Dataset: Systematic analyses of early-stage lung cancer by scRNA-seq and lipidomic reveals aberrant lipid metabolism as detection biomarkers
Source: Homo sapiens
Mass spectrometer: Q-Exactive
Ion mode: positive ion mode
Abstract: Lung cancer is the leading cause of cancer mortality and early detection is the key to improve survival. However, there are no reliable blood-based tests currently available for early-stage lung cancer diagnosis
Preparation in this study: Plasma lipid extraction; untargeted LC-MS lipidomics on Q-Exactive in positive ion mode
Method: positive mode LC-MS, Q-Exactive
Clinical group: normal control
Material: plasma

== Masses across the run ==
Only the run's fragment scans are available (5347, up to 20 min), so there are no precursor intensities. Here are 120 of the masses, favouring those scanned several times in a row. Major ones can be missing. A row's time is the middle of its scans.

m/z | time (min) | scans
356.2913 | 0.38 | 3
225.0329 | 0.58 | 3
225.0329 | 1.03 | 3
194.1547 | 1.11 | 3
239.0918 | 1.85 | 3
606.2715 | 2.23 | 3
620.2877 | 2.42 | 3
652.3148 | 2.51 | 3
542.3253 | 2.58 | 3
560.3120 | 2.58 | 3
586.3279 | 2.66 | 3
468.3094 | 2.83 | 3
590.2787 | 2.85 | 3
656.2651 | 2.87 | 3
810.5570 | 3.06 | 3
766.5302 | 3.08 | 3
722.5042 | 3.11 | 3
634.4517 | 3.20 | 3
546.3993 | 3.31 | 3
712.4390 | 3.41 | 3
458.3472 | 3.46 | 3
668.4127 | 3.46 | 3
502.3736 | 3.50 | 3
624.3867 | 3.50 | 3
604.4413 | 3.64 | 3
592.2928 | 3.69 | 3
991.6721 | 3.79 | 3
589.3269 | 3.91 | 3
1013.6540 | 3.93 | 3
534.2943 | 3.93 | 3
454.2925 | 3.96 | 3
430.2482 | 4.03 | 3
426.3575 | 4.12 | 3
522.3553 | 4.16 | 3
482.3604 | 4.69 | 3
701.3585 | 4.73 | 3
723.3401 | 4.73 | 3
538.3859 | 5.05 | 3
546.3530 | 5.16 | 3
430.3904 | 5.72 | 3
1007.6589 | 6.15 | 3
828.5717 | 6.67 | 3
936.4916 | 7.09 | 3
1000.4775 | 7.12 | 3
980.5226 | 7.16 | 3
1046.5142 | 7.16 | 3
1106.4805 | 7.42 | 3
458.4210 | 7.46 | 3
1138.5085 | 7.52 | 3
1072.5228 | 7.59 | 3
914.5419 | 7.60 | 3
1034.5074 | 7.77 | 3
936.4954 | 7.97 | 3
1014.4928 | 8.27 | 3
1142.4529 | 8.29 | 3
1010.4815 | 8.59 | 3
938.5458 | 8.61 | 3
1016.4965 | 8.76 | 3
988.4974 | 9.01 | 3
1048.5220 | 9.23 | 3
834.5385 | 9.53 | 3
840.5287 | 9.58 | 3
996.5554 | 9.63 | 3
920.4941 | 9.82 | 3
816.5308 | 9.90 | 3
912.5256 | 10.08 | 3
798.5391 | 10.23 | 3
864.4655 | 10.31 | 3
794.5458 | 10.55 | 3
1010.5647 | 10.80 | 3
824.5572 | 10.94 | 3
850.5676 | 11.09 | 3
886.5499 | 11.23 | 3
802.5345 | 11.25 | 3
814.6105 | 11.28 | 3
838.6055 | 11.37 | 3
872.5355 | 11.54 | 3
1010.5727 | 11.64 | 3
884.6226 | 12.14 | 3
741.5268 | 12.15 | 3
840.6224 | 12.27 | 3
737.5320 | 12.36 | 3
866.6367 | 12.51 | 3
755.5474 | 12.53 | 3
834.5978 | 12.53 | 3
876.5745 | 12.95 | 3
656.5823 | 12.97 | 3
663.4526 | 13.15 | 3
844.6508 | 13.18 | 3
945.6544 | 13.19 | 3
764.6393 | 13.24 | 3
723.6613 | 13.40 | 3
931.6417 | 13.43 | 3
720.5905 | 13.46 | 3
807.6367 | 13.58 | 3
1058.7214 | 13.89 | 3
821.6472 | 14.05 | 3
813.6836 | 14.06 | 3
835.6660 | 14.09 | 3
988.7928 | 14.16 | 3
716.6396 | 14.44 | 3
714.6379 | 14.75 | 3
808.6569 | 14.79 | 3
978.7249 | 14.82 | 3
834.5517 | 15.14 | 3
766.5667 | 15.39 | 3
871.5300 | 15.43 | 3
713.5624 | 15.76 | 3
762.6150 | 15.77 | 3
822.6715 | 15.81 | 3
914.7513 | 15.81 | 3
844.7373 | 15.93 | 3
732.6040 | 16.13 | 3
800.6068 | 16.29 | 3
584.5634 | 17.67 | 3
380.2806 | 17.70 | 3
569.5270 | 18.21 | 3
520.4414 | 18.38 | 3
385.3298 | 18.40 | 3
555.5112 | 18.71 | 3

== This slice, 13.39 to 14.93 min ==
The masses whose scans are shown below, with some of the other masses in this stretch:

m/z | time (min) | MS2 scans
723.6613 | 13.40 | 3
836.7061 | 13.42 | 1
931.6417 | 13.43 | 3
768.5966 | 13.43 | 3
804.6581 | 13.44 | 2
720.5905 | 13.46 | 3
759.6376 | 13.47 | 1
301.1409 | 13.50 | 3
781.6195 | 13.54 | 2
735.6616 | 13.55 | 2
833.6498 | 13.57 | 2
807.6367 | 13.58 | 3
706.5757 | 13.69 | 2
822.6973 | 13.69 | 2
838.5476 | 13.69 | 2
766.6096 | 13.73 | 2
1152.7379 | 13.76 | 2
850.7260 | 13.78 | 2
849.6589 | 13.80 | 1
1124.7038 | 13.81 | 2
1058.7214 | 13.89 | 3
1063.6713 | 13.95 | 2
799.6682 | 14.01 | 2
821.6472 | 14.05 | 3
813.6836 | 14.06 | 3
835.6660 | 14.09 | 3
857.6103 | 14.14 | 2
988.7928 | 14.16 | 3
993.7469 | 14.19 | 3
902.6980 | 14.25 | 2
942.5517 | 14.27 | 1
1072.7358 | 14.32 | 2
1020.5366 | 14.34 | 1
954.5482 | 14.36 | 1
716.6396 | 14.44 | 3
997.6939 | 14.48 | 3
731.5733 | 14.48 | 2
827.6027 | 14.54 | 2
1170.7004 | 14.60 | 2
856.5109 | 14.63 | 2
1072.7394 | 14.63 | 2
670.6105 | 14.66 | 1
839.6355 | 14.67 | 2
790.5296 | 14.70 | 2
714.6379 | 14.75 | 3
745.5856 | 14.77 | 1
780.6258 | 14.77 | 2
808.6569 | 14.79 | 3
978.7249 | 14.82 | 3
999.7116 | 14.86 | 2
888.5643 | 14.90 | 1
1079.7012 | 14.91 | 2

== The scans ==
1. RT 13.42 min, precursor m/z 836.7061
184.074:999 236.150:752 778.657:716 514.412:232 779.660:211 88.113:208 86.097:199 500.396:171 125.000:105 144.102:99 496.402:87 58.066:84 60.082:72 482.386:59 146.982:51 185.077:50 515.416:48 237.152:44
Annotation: Fragments with one fitting formula: 88.113 C5H14N+, 86.097 C5H12N+, 60.082 C3H10N+, 58.066 C3H8N+.

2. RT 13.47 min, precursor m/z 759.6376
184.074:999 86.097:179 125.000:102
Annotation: [M+H]+ of SM 38:1;O2, C43H87N2O6P (rule-based lipid annotation).
Peak assignments: 125.000 = C2H6O4P+; 86.097 = C5H12N+

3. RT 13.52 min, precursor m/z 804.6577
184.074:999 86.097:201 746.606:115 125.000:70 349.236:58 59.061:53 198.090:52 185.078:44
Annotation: Fragments with one fitting formula: 86.097 C5H12N+, 59.061 C2H7N2+.

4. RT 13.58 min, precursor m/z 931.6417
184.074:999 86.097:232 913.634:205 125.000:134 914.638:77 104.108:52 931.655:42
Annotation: Neutral losses: H2O to 913.634. Fragments with one fitting formula: 104.108 C5H14NO+, 86.097 C5H12N+.

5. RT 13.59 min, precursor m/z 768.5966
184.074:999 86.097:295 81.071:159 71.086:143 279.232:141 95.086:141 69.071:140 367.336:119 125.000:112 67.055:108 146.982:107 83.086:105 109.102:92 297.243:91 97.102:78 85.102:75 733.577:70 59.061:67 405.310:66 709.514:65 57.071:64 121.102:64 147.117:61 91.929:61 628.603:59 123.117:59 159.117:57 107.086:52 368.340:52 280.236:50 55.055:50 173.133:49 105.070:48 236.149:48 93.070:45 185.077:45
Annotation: Best ion formula, uncertain: C44H83NO7P+. A better scan would help confirm this. Estimated probability 0.69.
Peak assignments: 367.336 = C27H43+; 297.243 = C18H33O3+; 279.232 = C18H31O2+; 173.133 = C13H17+; 159.117 = C12H15+; 147.117 = C11H15+; 125.000 = C2H6O4P+; 123.117 = C9H15+; 121.102 = C9H13+; 109.102 = C8H13+; 107.086 = C8H11+; 105.070 = C8H9+; 97.102 = C7H13+; 95.086 = C7H11+; 93.070 = C7H9+; 86.097 = C5H12N+; 85.102 = C6H13+; 83.086 = C6H11+; 81.071 = C6H9+; 71.086 = C5H11+; 69.071 = C5H9+; 67.055 = C5H7+; 57.071 = C4H9+; 55.055 = C4H7+

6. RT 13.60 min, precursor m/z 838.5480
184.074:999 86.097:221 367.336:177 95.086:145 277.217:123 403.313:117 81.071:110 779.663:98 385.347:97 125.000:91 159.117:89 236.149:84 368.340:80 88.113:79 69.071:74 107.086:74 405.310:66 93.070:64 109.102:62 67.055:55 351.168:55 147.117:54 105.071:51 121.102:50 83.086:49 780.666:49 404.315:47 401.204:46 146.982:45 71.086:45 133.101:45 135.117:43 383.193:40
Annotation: Fragments with one fitting formula: 159.117 C12H15+, 147.117 C11H15+, 121.102 C9H13+, 109.102 C8H13+, 107.086 C8H11+, 105.071 C8H9+, 95.086 C7H11+, 93.070 C7H9+, 88.113 C5H14N+, 86.097 C5H12N+, 81.071 C6H9+, 69.071 C5H9+, 67.055 C5H7+.

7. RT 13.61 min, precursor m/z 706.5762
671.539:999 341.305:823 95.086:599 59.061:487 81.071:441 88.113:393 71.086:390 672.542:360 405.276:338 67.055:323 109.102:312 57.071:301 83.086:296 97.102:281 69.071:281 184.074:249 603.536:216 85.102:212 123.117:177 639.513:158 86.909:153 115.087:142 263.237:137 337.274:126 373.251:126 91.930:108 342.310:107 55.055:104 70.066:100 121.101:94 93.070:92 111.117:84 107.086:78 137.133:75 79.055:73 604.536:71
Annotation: Neutral losses: H2O + NH3 to 671.539. Fragments with one fitting formula: 123.117 C9H15+, 121.101 C9H13+, 115.087 C5H11N2O+, 111.117 C8H15+, 109.102 C8H13+, 107.086 C8H11+, 97.102 C7H13+, 95.086 C7H11+, 93.070 C7H9+, 88.113 C5H14N+, 85.102 C6H13+, 83.086 C6H11+, 81.071 C6H9+, 79.055 C6H7+, 71.086 C5H11+, 70.066 C4H8N+, 69.071 C5H9+, 67.055 C5H7+, 59.061 C2H7N2+, 57.071 C4H9+, 55.055 C4H7+.

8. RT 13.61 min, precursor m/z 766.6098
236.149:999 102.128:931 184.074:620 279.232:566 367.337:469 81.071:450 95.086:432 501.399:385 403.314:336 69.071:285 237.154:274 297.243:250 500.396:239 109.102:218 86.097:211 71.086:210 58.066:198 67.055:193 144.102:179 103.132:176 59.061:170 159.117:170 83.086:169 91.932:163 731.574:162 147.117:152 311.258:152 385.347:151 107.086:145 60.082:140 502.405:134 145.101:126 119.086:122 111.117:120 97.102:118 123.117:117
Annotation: Neutral losses: H2O + NH3 to 731.574. Fragments with one fitting formula: 123.117 C9H15+, 119.086 C9H11+, 111.117 C8H15+, 109.102 C8H13+, 107.086 C8H11+, 102.128 C6H16N+, 97.102 C7H13+, 95.086 C7H11+, 86.097 C5H12N+, 83.086 C6H11+, 81.071 C6H9+, 71.086 C5H11+, 69.071 C5H9+, 67.055 C5H7+, 60.082 C3H10N+, 59.061 C2H7N2+, 58.066 C3H8N+.

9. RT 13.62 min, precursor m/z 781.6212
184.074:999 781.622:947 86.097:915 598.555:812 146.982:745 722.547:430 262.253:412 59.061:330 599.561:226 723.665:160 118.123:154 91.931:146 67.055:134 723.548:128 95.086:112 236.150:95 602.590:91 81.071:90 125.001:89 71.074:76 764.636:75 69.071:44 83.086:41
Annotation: Comes out with scan 2, and together they fit one molecule, C43H87N2O6P, as [M+H]+ there and [M+Na]+ here. So this ion is probably C43H87N2NaO6P+.
Peak assignments: 781.622 = C43H87N2NaO6P+ precursor; 722.547 = C40H78NNaO6P+ (loss of C3H9N); 118.123 = C6H16NO+; 95.086 = C7H11+; 86.097 = C5H12N+; 83.086 = C6H11+; 81.071 = C6H9+; 69.071 = C5H9+; 67.055 = C5H7+; 59.061 = C2H7N2+

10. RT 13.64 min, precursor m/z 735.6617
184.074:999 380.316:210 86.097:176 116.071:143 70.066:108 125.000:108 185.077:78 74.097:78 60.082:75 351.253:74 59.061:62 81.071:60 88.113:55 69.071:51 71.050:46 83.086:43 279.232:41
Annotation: Fragments with one fitting formula: 116.071 C5H10NO2+, 88.113 C5H14N+, 86.097 C5H12N+, 81.071 C6H9+, 74.097 C4H12N+, 70.066 C4H8N+, 69.071 C5H9+, 60.082 C3H10N+, 59.061 C2H7N2+.

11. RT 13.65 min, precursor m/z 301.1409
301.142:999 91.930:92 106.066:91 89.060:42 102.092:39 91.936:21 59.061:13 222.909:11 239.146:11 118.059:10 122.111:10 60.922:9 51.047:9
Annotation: Fragments with one fitting formula: 106.066 C7H8N+, 89.060 C4H9O2+, 59.061 C2H7N2+. Possible markers: 89.060 (polyethylene glycol unit).

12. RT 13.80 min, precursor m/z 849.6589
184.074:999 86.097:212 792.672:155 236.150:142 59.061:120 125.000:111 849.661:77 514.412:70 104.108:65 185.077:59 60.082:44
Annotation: Tentatively the lipid PC O-42:6 (C50H90NO7P, [M+H]+). The selected precursor is its M+1 isotope peak. Estimated probability 0.68.

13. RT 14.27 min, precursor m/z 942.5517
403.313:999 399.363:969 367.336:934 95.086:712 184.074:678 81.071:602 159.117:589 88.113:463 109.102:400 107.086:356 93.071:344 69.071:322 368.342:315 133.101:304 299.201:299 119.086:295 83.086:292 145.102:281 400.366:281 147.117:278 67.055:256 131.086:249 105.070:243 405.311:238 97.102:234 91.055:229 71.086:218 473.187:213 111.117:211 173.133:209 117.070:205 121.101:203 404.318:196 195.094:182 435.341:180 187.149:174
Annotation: Fragments with one fitting formula: 173.133 C13H17+, 159.117 C12H15+, 145.102 C11H13+, 133.101 C10H13+, 131.086 C10H11+, 121.101 C9H13+, 119.086 C9H11+, 117.070 C9H9+, 111.117 C8H15+, 109.102 C8H13+, 107.086 C8H11+, 105.070 C8H9+, 97.102 C7H13+, 95.086 C7H11+, 93.071 C7H9+, 91.055 C7H7+, 88.113 C5H14N+, 83.086 C6H11+, 81.071 C6H9+, 71.086 C5H11+, 69.071 C5H9+, 67.055 C5H7+. Possible markers: 91.055 (benzyl or tropylium).

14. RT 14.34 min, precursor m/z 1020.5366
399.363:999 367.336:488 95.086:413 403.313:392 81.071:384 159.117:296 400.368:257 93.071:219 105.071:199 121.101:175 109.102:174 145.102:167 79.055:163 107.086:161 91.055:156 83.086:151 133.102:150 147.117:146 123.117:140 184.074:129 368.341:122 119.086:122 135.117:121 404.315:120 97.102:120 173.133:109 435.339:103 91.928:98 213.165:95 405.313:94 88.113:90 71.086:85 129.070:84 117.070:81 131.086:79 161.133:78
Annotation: Best ion formula, uncertain: C49H82NO21+. Estimated probability 0.80.
Peak assignments: 435.339 = C26H45NO4+•; 399.363 = C28H47O+; 367.336 = C27H43+; 213.165 = C16H21+; 173.133 = C13H17+; 161.133 = C12H17+; 159.117 = C12H15+; 147.117 = C11H15+; 145.102 = C11H13+; 135.117 = C10H15+; 133.102 = C10H13+; 131.086 = C10H11+; 129.070 = C10H9+; 123.117 = C9H15+; 121.101 = C9H13+; 119.086 = C9H11+; 117.070 = C9H9+; 109.102 = C8H13+; 107.086 = C8H11+; 105.071 = C8H9+; 97.102 = C7H13+; 95.086 = C7H11+; 93.071 = C7H9+; 91.055 = C7H7+; 83.086 = C6H11+; 81.071 = C6H9+; 79.055 = C6H7+; 71.086 = C5H11+

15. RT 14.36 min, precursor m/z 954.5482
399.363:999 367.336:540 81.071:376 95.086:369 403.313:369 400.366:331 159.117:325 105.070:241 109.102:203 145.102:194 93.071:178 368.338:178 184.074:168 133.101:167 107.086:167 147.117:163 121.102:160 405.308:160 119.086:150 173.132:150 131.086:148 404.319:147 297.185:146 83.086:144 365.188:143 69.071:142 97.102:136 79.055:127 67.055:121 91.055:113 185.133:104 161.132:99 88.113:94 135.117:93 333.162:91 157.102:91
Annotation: Fragments with one fitting formula: 159.117 C12H15+, 157.102 C12H13+, 147.117 C11H15+, 145.102 C11H13+, 131.086 C10H11+, 121.102 C9H13+, 119.086 C9H11+, 109.102 C8H13+, 107.086 C8H11+, 105.070 C8H9+, 97.102 C7H13+, 95.086 C7H11+, 93.071 C7H9+, 91.055 C7H7+, 88.113 C5H14N+, 83.086 C6H11+, 81.071 C6H9+, 79.055 C6H7+, 69.071 C5H9+, 67.055 C5H7+.

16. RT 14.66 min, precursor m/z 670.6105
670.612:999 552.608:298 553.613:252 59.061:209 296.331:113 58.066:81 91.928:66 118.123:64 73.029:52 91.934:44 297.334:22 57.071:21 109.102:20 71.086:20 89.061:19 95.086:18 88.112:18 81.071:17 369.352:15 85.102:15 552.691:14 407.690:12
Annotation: Lipid Cer 42:2;O2 (C42H81NO3, [M+Na]+); chains and positions are not fixed. This ion alone may not settle the call. Estimated probability 0.91.
Peak assignments: 670.612 = C42H81NNaO3+ precursor; 552.608 = C37H78NO+ (loss of C5H3NaO2); 296.331 = C20H42N+; 118.123 = C6H16NO+; 109.102 = C8H13+; 95.086 = C7H11+; 88.112 = C5H14N+; 85.102 = C6H13+; 81.071 = C6H9+; 73.029 = C3H5O2+; 71.086 = C5H11+; 58.066 = C3H8N+; 57.071 = C4H9+

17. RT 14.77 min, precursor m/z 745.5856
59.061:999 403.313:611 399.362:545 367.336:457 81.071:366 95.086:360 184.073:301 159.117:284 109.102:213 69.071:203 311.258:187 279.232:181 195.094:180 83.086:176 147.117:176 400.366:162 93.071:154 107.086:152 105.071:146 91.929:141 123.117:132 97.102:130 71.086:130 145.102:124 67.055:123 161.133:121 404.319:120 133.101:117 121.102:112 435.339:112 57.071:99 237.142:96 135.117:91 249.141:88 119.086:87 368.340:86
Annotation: Fragments with one fitting formula: 147.117 C11H15+, 145.102 C11H13+, 135.117 C10H15+, 133.101 C10H13+, 121.102 C9H13+, 119.086 C9H11+, 109.102 C8H13+, 107.086 C8H11+, 105.071 C8H9+, 97.102 C7H13+, 95.086 C7H11+, 93.071 C7H9+, 83.086 C6H11+, 81.071 C6H9+, 71.086 C5H11+, 69.071 C5H9+, 67.055 C5H7+, 59.061 C2H7N2+, 57.071 C4H9+. Candidate ion formulas, none certain: C41H82N2O7P+, score 0.26.

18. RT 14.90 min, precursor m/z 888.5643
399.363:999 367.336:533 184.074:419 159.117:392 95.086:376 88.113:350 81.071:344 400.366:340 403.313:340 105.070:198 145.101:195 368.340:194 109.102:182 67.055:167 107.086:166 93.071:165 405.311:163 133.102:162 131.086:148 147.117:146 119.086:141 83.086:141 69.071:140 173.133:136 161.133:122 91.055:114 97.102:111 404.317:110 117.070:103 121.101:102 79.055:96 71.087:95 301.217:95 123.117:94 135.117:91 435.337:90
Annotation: Fragments with one fitting formula: 161.133 C12H17+, 133.102 C10H13+, 131.086 C10H11+, 123.117 C9H15+, 121.101 C9H13+, 119.086 C9H11+, 117.070 C9H9+, 109.102 C8H13+, 107.086 C8H11+, 105.070 C8H9+, 97.102 C7H13+, 95.086 C7H11+, 93.071 C7H9+, 91.055 C7H7+, 88.113 C5H14N+, 83.086 C6H11+, 81.071 C6H9+, 79.055 C6H7+, 71.087 C5H11+, 69.071 C5H9+, 67.055 C5H7+.

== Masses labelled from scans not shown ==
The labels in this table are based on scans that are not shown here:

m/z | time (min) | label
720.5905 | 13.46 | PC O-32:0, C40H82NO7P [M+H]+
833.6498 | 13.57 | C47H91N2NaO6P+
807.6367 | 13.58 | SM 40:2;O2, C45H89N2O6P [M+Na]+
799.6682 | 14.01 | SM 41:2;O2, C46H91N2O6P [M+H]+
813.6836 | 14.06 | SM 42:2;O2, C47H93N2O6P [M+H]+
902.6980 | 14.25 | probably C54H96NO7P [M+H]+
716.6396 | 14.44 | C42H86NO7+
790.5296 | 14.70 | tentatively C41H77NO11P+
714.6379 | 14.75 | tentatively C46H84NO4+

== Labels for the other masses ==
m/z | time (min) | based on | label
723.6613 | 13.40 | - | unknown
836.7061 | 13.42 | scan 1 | unknown
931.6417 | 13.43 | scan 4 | unknown
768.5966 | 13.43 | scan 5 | tentatively C44H83NO7P+
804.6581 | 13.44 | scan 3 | unknown
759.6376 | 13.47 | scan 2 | SM 38:1;O2, C43H87N2O6P [M+H]+
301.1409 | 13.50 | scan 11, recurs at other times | unknown (perhaps background, or a peak's tail)
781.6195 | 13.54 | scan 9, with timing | probably [M+Na]+ of the molecule that gives 759.6376 (SM 38:1;O2)
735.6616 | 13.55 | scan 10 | unknown
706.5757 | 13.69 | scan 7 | unknown
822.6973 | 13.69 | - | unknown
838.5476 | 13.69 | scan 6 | unknown
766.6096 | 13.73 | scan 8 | unknown
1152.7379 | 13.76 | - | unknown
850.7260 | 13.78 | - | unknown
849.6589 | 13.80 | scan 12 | perhaps an isotope peak of C50H91NO7P+
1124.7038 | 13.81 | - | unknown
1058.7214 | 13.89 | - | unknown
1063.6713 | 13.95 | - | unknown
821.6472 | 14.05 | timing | probably [M+Na]+ of the molecule that gives 799.6682 (SM 41:2;O2)
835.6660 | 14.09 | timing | probably [M+Na]+ of the molecule that gives 813.6836 (SM 42:2;O2)
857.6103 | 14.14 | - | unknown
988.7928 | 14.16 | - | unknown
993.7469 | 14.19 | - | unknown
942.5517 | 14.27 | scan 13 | unknown
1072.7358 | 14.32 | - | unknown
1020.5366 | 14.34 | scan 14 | tentatively C49H82NO21+
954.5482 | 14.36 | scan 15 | unknown
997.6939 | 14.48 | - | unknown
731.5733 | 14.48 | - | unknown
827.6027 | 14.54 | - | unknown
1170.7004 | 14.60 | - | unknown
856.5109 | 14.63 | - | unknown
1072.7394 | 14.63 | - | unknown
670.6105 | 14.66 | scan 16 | likely Cer 42:2;O2, C42H81NO3 [M+Na]+
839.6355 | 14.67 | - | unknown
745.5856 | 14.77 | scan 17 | unknown
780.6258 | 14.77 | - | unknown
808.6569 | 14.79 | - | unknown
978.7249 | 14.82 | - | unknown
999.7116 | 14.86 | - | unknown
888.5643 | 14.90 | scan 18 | unknown
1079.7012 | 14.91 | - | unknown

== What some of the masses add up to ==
- At 13.47 min, 2 masses probably come from one molecule, SM 38:1;O2 (C43H87N2O6P): 759.6376 [M+H]+ and 781.6195 [M+Na]+.
- At 14.01 min, 2 masses probably come from one molecule, SM 41:2;O2 (C46H91N2O6P): 799.6682 [M+H]+ and 821.6472 [M+Na]+.
- At 14.06 min, 2 masses probably come from one molecule, SM 42:2;O2 (C47H93N2O6P): 813.6836 [M+H]+ and 835.6660 [M+Na]+.